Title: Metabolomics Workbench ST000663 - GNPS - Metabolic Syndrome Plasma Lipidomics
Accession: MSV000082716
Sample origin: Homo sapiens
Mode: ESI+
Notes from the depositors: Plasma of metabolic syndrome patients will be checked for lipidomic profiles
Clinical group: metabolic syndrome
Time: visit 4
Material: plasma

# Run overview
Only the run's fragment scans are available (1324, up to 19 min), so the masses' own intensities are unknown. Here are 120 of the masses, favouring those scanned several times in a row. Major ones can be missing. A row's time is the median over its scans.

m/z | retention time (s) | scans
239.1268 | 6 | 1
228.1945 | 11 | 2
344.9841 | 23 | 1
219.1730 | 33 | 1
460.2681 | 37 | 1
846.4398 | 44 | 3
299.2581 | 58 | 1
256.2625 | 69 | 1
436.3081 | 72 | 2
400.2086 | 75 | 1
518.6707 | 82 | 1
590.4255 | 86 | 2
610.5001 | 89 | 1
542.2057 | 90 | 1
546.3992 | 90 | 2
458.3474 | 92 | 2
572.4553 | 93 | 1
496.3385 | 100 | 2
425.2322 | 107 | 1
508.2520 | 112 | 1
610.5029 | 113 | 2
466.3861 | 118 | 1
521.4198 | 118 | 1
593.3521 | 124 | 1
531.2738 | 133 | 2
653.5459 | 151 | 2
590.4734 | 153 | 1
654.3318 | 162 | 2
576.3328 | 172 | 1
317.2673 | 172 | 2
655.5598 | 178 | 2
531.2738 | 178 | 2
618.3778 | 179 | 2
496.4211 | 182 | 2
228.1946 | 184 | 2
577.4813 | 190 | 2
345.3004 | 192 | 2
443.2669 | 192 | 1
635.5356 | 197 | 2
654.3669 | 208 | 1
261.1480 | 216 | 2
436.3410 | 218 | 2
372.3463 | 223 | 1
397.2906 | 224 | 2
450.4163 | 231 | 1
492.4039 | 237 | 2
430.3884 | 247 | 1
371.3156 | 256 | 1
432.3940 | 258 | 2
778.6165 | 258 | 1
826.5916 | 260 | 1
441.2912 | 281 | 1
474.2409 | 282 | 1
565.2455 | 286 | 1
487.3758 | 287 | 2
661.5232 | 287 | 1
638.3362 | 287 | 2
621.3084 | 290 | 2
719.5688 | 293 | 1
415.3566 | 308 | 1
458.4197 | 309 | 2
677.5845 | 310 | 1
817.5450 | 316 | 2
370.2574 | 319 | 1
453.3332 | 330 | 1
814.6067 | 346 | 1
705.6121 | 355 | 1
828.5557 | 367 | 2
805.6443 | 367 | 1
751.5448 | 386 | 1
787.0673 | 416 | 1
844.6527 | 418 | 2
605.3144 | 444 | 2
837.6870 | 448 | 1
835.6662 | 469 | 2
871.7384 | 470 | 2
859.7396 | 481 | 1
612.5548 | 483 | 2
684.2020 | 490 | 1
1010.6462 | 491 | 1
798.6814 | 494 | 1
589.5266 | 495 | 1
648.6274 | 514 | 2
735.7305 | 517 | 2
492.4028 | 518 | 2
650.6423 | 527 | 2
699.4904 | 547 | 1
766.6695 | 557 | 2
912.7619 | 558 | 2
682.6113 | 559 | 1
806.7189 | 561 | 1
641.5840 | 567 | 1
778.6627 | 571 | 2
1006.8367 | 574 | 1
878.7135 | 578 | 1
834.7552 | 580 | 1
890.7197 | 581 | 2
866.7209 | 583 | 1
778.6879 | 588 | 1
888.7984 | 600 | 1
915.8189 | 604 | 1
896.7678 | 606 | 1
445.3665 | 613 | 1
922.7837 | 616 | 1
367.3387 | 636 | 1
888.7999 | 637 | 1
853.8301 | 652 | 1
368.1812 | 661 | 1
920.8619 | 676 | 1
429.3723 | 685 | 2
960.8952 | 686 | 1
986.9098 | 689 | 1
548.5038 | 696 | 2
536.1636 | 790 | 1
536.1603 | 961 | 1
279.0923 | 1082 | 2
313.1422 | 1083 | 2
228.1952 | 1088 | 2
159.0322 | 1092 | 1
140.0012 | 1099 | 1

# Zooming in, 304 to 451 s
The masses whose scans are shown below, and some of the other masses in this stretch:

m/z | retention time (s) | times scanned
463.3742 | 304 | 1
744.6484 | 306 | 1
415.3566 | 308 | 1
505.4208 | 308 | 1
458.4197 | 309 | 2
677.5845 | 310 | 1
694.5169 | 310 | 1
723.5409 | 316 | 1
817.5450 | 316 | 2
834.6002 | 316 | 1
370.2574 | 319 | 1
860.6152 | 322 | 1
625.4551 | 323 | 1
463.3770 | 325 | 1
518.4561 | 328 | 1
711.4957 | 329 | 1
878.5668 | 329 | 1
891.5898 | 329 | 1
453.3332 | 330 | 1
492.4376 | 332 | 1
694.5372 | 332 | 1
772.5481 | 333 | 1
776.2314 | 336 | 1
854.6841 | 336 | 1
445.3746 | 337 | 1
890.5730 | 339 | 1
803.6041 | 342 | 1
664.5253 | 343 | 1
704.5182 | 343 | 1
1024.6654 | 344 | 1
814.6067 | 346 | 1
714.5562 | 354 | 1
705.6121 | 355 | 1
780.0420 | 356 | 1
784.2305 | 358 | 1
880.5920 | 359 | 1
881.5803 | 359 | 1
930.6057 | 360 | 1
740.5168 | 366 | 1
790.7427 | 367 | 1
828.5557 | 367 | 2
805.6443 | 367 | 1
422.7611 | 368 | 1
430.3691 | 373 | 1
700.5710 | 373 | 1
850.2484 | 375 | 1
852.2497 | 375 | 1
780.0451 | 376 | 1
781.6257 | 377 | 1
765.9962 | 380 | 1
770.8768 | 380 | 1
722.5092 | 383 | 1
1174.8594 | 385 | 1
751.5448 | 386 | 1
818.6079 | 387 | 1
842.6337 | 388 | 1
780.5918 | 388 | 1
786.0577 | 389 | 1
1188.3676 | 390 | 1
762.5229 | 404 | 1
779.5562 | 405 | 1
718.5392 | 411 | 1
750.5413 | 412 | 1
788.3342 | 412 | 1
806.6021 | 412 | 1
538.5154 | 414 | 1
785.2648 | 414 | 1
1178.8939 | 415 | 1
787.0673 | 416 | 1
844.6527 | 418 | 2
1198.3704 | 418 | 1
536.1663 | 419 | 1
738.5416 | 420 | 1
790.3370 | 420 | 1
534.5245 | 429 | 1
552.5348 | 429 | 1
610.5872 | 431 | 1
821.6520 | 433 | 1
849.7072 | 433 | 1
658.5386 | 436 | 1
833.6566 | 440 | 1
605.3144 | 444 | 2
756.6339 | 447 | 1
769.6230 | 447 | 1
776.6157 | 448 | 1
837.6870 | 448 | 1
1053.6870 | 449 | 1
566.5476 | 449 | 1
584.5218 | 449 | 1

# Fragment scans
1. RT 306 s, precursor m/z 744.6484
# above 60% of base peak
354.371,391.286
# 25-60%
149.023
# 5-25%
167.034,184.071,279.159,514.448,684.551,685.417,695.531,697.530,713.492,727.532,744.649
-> Formula candidates: C47H86NO5+, score 0.60. If right, neutral C47H82O5, [M+NH4]+. If C47H86NO5+: assigned product ions: 514.448 C30H60NO5+, 391.286 C24H39O4+, 354.371 C23H48NO+, 279.159 C16H23O4+, 167.034 C8H7O4+, 149.023 C8H5O3+. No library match.

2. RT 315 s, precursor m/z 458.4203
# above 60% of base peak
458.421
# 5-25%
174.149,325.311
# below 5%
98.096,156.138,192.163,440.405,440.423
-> C27H56NO4+; most likely C27H55NO4 as [M+H]+. No structure assigned. (p = 0.94).
Peak formulas, by exact mass:
- 458.421: precursor
- 325.311: C21H41O2+
- 174.149: C9H20NO2+
- 156.138: C9H18NO+
- 98.096: C6H12N+
Structure candidates for C27H55NO4 [M+H]+, most likely first:
- CCCCCCCCCCCCCCCCCC(=O)OC(C)CN(CC(C)O)CC(C)O (in silico) 0.10
- something else 0.90

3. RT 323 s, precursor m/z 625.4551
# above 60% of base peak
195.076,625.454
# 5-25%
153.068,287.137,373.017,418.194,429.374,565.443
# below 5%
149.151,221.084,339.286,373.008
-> Ion formula probably C34H67NaO6P+. This ion alone may not settle the call.

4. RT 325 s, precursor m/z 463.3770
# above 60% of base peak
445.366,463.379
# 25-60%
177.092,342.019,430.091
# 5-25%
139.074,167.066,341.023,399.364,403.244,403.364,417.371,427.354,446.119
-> C29H51O4+; most likely C29H50O4 as [M+H]+. No structure assigned.

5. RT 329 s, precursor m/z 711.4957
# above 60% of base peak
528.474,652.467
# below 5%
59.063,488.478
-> Ion formula probably C42H67N2O7+. This ion alone may not settle the call. (p = 0.72).
Peak formulas, by exact mass:
- 652.467: C41H64O6+•

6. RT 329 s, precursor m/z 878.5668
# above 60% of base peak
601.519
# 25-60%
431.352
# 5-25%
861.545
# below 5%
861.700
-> C45H85NO13P+; most likely C45H81O13P as [M+NH4]+. No structure assigned. (p = 0.98).
Peak formulas, by exact mass:
- 861.545: C45H82O13P+
- 601.519: C39H69O4+
- 431.352: C28H47O3+

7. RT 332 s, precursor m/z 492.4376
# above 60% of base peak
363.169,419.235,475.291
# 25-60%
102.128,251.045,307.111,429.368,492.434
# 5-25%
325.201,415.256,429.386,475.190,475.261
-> Ion formula probably C31H58NO3+. This scan alone may not settle the call. Some main peaks are unassigned, so the spectrum may be mixed.

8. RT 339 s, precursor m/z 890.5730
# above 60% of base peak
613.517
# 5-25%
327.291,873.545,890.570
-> C46H85NO13P+; most likely C46H81O13P as [M+NH4]+. No structure assigned. (p = 0.99).
Peak formulas, by exact mass:
- 890.570: precursor
- 873.545: C46H82O13P+
- 613.517: C40H69O4+
- 327.291: C20H39O3+

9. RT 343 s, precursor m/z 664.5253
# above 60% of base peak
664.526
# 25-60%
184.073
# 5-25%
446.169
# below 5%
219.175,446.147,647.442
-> [M+H]+ of PC O-28:0, C36H74NO7P (rule-based lipid annotation). Only the total of carbons and double bonds is known.
Peak formulas, by exact mass:
- 664.526: precursor
- 219.175: C15H23O+
- 184.073: C5H15NO4P+

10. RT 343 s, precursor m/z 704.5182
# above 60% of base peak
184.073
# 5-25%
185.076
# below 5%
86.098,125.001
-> [M+H]+ of PC 30:1, C38H74NO8P (rule-based lipid annotation).
Peak formulas, by exact mass:
- 184.073: C5H15NO4P+

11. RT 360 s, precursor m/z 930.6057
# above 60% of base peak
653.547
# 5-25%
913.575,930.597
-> phosphatidylinositol; PI 40:5; C49H85O13P; [M+NH4]+. Only the total of carbons and double bonds is known.
Peak formulas, by exact mass:
- 930.597: precursor
- 913.575: C49H86O13P+

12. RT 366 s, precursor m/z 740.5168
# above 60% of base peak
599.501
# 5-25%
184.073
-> Ion formula probably C41H75NO8P+. (p = 0.82). Likely class: Glycerophospholipids.
Peak formulas, by exact mass:
- 599.501: C39H67O4+
- 184.073: C5H15NO4P+

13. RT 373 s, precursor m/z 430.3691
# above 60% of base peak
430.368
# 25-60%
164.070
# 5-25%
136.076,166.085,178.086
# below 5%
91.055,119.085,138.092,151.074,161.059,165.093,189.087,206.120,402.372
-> Ion formula probably C28H48NO2+. (p = 0.84).
Peak formulas, by exact mass:
- 430.368: precursor
- 402.372: C27H48NO+
- 178.086: C10H12NO2+
- 166.085: C9H12NO2+
- 164.070: C9H10NO2+
- 161.059: C10H9O2+
- 136.076: C8H10NO+

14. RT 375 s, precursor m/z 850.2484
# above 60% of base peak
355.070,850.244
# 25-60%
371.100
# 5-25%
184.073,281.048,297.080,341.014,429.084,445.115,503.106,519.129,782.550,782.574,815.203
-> Likely siloxane background ion. This scan alone may not settle the call. (p = 0.93)

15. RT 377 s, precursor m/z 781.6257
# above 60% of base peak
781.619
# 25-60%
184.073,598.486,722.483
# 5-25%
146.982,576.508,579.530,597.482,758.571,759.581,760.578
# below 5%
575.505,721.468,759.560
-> Lipid SM 40:4;O2 (C45H85N2O6P, [M+H]+); chains and positions are not fixed. (p = 0.94).
Peak formulas, by exact mass:
- 781.619: precursor
- 184.073: C5H15NO4P+

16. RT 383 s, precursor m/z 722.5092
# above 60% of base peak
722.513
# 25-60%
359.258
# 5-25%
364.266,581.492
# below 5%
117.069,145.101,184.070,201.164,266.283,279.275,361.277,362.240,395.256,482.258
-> Ion formula C41H73NO7P+; adduct and structure open. (p = 1.00).
Peak formulas, by exact mass:
- 722.513: precursor
- 364.266: C25H34NO+
- 359.258: C23H35O3+
- 266.283: C18H36N+
- 201.164: C15H21+
- 117.069: C9H9+

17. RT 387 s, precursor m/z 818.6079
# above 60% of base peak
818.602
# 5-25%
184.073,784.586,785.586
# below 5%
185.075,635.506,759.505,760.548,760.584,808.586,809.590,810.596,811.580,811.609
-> ether phosphatidylcholine; PC O-40:7; C48H84NO7P; [M+H]+.
Peak formulas, by exact mass:
- 818.602: precursor
- 184.073: C5H15NO4P+

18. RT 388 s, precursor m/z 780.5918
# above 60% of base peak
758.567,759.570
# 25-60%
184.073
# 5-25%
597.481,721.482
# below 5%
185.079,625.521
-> Level 4: C45H83NO7P+.
Peak formulas, by exact mass:
- 184.073: C5H15NO4P+

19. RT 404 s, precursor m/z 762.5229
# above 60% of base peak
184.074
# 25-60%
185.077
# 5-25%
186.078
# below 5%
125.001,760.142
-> Tentatively the lipid SM 38:8;O3 (C43H73N2O7P, [M+H]+). The selected precursor is its M+1 isotope peak. (p = 0.51)

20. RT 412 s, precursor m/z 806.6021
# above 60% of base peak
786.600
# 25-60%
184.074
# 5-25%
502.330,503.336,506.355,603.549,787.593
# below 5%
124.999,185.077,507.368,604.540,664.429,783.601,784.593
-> The ion is best explained as C47H85NO7P+.
Peak formulas, by exact mass:
- 604.540: C35H75NO4P+
- 502.330: C26H49NO6P+
- 184.074: C5H15NO4P+
- 124.999: C2H6O4P+

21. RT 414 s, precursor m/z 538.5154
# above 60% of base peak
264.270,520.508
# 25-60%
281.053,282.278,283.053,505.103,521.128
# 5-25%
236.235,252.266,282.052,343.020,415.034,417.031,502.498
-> Level 3: Cer 18:1;O2/16:0 | C34H67NO3 | [M+H]+.
Peak formulas, by exact mass:
- 520.508: C34H66NO2+
- 502.498: C34H64NO+
- 282.278: C18H36NO+
- 264.270: C18H34N+

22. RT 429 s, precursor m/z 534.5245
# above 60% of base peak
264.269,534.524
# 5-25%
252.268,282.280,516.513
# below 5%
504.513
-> Ion formula C35H68NO2+; adduct and structure open. (p = 1.00).
Peak formulas, by exact mass:
- 534.524: precursor
- 516.513: C35H66NO+
- 282.280: C18H36NO+
- 264.269: C18H34N+
- 252.268: C17H34N+

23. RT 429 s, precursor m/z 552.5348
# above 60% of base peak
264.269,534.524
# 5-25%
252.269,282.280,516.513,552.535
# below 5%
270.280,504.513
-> ceramide; Cer 18:1;O2/17:0; C35H69NO3; [M+H]+. Double-bond positions are not determined.
Peak formulas, by exact mass:
- 552.535: precursor
- 534.524: C35H68NO2+
- 516.513: C35H66NO+
- 504.513: C34H66NO+
- 282.280: C18H36NO+
- 264.269: C18H34N+
- 252.269: C17H34N+

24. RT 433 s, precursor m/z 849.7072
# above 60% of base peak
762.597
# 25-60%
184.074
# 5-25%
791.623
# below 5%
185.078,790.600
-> Ion formula C47H98N2O8P+; adduct and structure open. (p = 0.96).
Peak formulas, by exact mass:
- 791.623: C43H88N2O8P+
- 762.597: C42H85NO8P+
- 184.074: C5H15NO4P+

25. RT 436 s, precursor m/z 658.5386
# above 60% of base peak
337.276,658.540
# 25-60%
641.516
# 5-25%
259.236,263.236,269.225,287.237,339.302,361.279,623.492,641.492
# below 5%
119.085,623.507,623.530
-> [M+NH4]+ of C41H68O5. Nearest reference: DG 18:2_20:4; the fit is partial.
Peak formulas, by exact mass:
- 658.540: precursor
- 641.516: C41H69O5+
- 623.507: C41H67O4+
- 337.276: C21H37O3+
- 287.237: C20H31O+
- 269.225: C20H29+
- 263.236: C18H31O+
- 119.085: C9H11+

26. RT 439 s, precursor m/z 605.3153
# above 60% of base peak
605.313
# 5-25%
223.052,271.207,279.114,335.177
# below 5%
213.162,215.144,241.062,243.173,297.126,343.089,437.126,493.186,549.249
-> [M+H]+, C33H50O6P2, CC(C)(C)c1ccc(OP2OCC3(CO2)COP(Oc2ccc(C(C)(C)C)cc2C(C)(C)C)OC3)c(C(C)(C)C)c1, Bis (2,4-di-tert-butylphenyl) pentaerythritol diphosphite [level 2] Stereochemistry is not determined.
Peak formulas, by exact mass:
- 605.313: precursor
- 271.207: C19H27O+
- 223.052: C11H12O3P+
- 215.144: C15H19O+

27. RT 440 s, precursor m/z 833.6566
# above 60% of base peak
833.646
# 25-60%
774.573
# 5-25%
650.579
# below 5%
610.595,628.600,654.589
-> Lipid SM 42:3;O2 (C47H91N2O6P, [M+Na]+); chains and positions are not fixed. (p = 0.97).
Peak formulas, by exact mass:
- 833.646: precursor
- 774.573: C44H82NNaO6P+

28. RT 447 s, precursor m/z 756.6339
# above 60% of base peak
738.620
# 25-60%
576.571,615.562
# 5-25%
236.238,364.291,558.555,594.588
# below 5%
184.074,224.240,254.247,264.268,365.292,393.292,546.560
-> C44H86NO8+; most likely C44H85NO8 as [M+H]+. No structure assigned. (p = 0.99). Likely class: Sphingolipids.
Peak formulas, by exact mass:
- 738.620: C44H84NO7+
- 576.571: C38H74NO2+
- 365.292: C19H41O6+
- 264.268: C18H34N+
- 236.238: C16H30N+

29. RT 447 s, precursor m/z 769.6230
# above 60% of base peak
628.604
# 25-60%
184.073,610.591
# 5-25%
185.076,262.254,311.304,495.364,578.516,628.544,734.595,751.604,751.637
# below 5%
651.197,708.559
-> Ion formula C44H86N2O6P+; adduct and structure open. (p = 0.97). Likely class: Organic phosphoric acids and derivatives.
Peak formulas, by exact mass:
- 628.604: C42H78NO2+
- 628.544: C37H75NO4P+
- 610.591: C42H76NO+
- 495.364: C29H52O4P+
- 311.304: C19H39N2O+
- 262.254: C18H32N+
- 184.073: C5H15NO4P+

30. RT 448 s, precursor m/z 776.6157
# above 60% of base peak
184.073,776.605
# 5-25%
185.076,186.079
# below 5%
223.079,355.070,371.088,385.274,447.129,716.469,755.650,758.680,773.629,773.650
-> phosphatidylcholine; PC 35:0; C43H86NO8P; [M+H]+.
Peak formulas, by exact mass:
- 184.073: C5H15NO4P+

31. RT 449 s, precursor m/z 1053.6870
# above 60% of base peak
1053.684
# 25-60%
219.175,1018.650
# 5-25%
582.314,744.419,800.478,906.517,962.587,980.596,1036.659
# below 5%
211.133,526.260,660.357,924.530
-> Losses from the precursor: NH3 to 1036.659, H2O + NH3 to 1018.650. No formula scored well. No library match.

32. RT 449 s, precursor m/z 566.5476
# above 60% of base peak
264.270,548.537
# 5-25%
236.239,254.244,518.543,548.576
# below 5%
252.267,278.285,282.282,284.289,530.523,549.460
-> Level 3: Cer 18:1;O2/18:0 | C36H71NO3 | [M+H]+. Double-bond positions are not determined.
Peak formulas, by exact mass:
- 548.537: C36H70NO2+
- 264.270: C18H34N+

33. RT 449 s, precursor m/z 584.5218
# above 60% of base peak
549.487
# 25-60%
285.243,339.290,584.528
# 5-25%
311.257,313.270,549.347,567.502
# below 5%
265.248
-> [M+NH4]+ of DG 14:0_18:1, C35H66O5 (rule-based lipid annotation).
Peak formulas, by exact mass:
- 584.528: precursor
- 567.502: C35H67O5+
- 549.487: C35H65O4+
- 339.290: C21H39O3+
- 311.257: C19H35O3+
- 285.243: C17H33O3+

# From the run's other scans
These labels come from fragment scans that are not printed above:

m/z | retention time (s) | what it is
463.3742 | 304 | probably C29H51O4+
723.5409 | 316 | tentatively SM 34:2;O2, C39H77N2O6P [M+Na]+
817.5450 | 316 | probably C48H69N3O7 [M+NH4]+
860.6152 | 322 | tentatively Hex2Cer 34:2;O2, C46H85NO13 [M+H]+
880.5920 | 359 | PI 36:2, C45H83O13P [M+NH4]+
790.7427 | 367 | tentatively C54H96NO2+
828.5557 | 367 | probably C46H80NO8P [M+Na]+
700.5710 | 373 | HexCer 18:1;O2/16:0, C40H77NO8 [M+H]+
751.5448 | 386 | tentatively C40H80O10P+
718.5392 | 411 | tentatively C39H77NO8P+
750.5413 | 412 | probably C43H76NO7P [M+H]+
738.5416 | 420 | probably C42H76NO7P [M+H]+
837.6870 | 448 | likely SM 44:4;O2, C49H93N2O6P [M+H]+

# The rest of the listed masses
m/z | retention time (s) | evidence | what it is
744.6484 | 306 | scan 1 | unknown
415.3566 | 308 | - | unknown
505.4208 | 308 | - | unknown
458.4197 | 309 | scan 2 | probably C27H55NO4 [M+H]+
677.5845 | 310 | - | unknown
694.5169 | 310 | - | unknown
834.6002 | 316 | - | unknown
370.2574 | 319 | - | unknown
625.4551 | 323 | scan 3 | tentatively C34H67NaO6P+
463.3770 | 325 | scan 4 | probably C29H50O4 [M+H]+
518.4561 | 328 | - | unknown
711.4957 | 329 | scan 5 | tentatively C42H67N2O7+
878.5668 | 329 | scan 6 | probably C45H81O13P [M+NH4]+
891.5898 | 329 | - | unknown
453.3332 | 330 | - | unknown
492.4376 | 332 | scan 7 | tentatively C31H58NO3+ (the spectrum may be mixed)
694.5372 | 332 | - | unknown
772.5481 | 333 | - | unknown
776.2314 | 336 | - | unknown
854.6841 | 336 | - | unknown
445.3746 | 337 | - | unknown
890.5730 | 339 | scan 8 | probably C46H81O13P [M+NH4]+
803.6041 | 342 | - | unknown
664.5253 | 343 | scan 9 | PC O-28:0, C36H74NO7P [M+H]+
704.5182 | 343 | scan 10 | PC 30:1, C38H74NO8P [M+H]+
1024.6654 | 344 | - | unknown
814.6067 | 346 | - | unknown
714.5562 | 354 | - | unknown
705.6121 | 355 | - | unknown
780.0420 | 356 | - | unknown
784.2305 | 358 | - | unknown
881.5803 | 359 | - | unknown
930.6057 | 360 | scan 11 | PI 40:5, C49H85O13P [M+NH4]+
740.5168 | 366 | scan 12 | tentatively C41H75NO8P+
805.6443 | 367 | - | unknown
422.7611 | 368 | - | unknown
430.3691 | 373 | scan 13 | tentatively C28H48NO2+
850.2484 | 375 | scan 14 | probably a siloxane background ion
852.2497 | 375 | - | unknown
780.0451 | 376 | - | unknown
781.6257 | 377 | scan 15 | SM 40:4;O2, C45H85N2O6P [M+H]+
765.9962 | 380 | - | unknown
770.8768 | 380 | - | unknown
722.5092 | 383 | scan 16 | C41H73NO7P+
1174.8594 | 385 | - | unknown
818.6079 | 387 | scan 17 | PC O-40:7, C48H84NO7P [M+H]+
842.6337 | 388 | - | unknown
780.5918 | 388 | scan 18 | C45H83NO7P+
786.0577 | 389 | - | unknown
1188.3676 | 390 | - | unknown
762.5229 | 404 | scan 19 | perhaps an isotope peak of C43H74N2O7P+
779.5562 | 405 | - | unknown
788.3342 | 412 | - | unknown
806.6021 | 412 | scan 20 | C47H85NO7P+
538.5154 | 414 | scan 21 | Cer 18:1;O2/16:0, C34H67NO3 [M+H]+
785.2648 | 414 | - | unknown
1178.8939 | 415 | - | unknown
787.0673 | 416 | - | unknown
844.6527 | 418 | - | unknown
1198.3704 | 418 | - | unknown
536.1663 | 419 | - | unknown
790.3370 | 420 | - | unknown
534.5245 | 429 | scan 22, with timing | probably [M+H-H2O]+ of the molecule that gives 552.5348 (Cer 18:1;O2/17:0)
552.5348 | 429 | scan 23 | Cer 18:1;O2/17:0, C35H69NO3 [M+H]+
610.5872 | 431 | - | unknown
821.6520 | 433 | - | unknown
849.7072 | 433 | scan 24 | C47H98N2O8P+
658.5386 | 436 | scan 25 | tentatively DG 18:2_20:4 or an isomer, C41H68O5 [M+NH4]+
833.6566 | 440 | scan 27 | SM 42:3;O2, C47H91N2O6P [M+Na]+
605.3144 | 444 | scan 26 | putatively Bis (2,4-di-tert-butylphenyl) pentaerythritol diphosphite, C33H50O6P2 [M+H]+, usually a lab contaminant
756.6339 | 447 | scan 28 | probably C44H85NO8 [M+H]+
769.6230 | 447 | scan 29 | C44H86N2O6P+
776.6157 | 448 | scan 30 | PC 35:0, C43H86NO8P [M+H]+
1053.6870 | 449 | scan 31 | unknown
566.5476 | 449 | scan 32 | Cer 18:1;O2/18:0, C36H71NO3 [M+H]+
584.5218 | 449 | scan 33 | DG 14:0_18:1, C35H66O5 [M+NH4]+

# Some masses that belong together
- At 429 s, 2 masses probably come from one molecule, Cer 18:1;O2/17:0 (C35H69NO3): 552.5348 [M+H]+ and 534.5245 [M+H-H2O]+.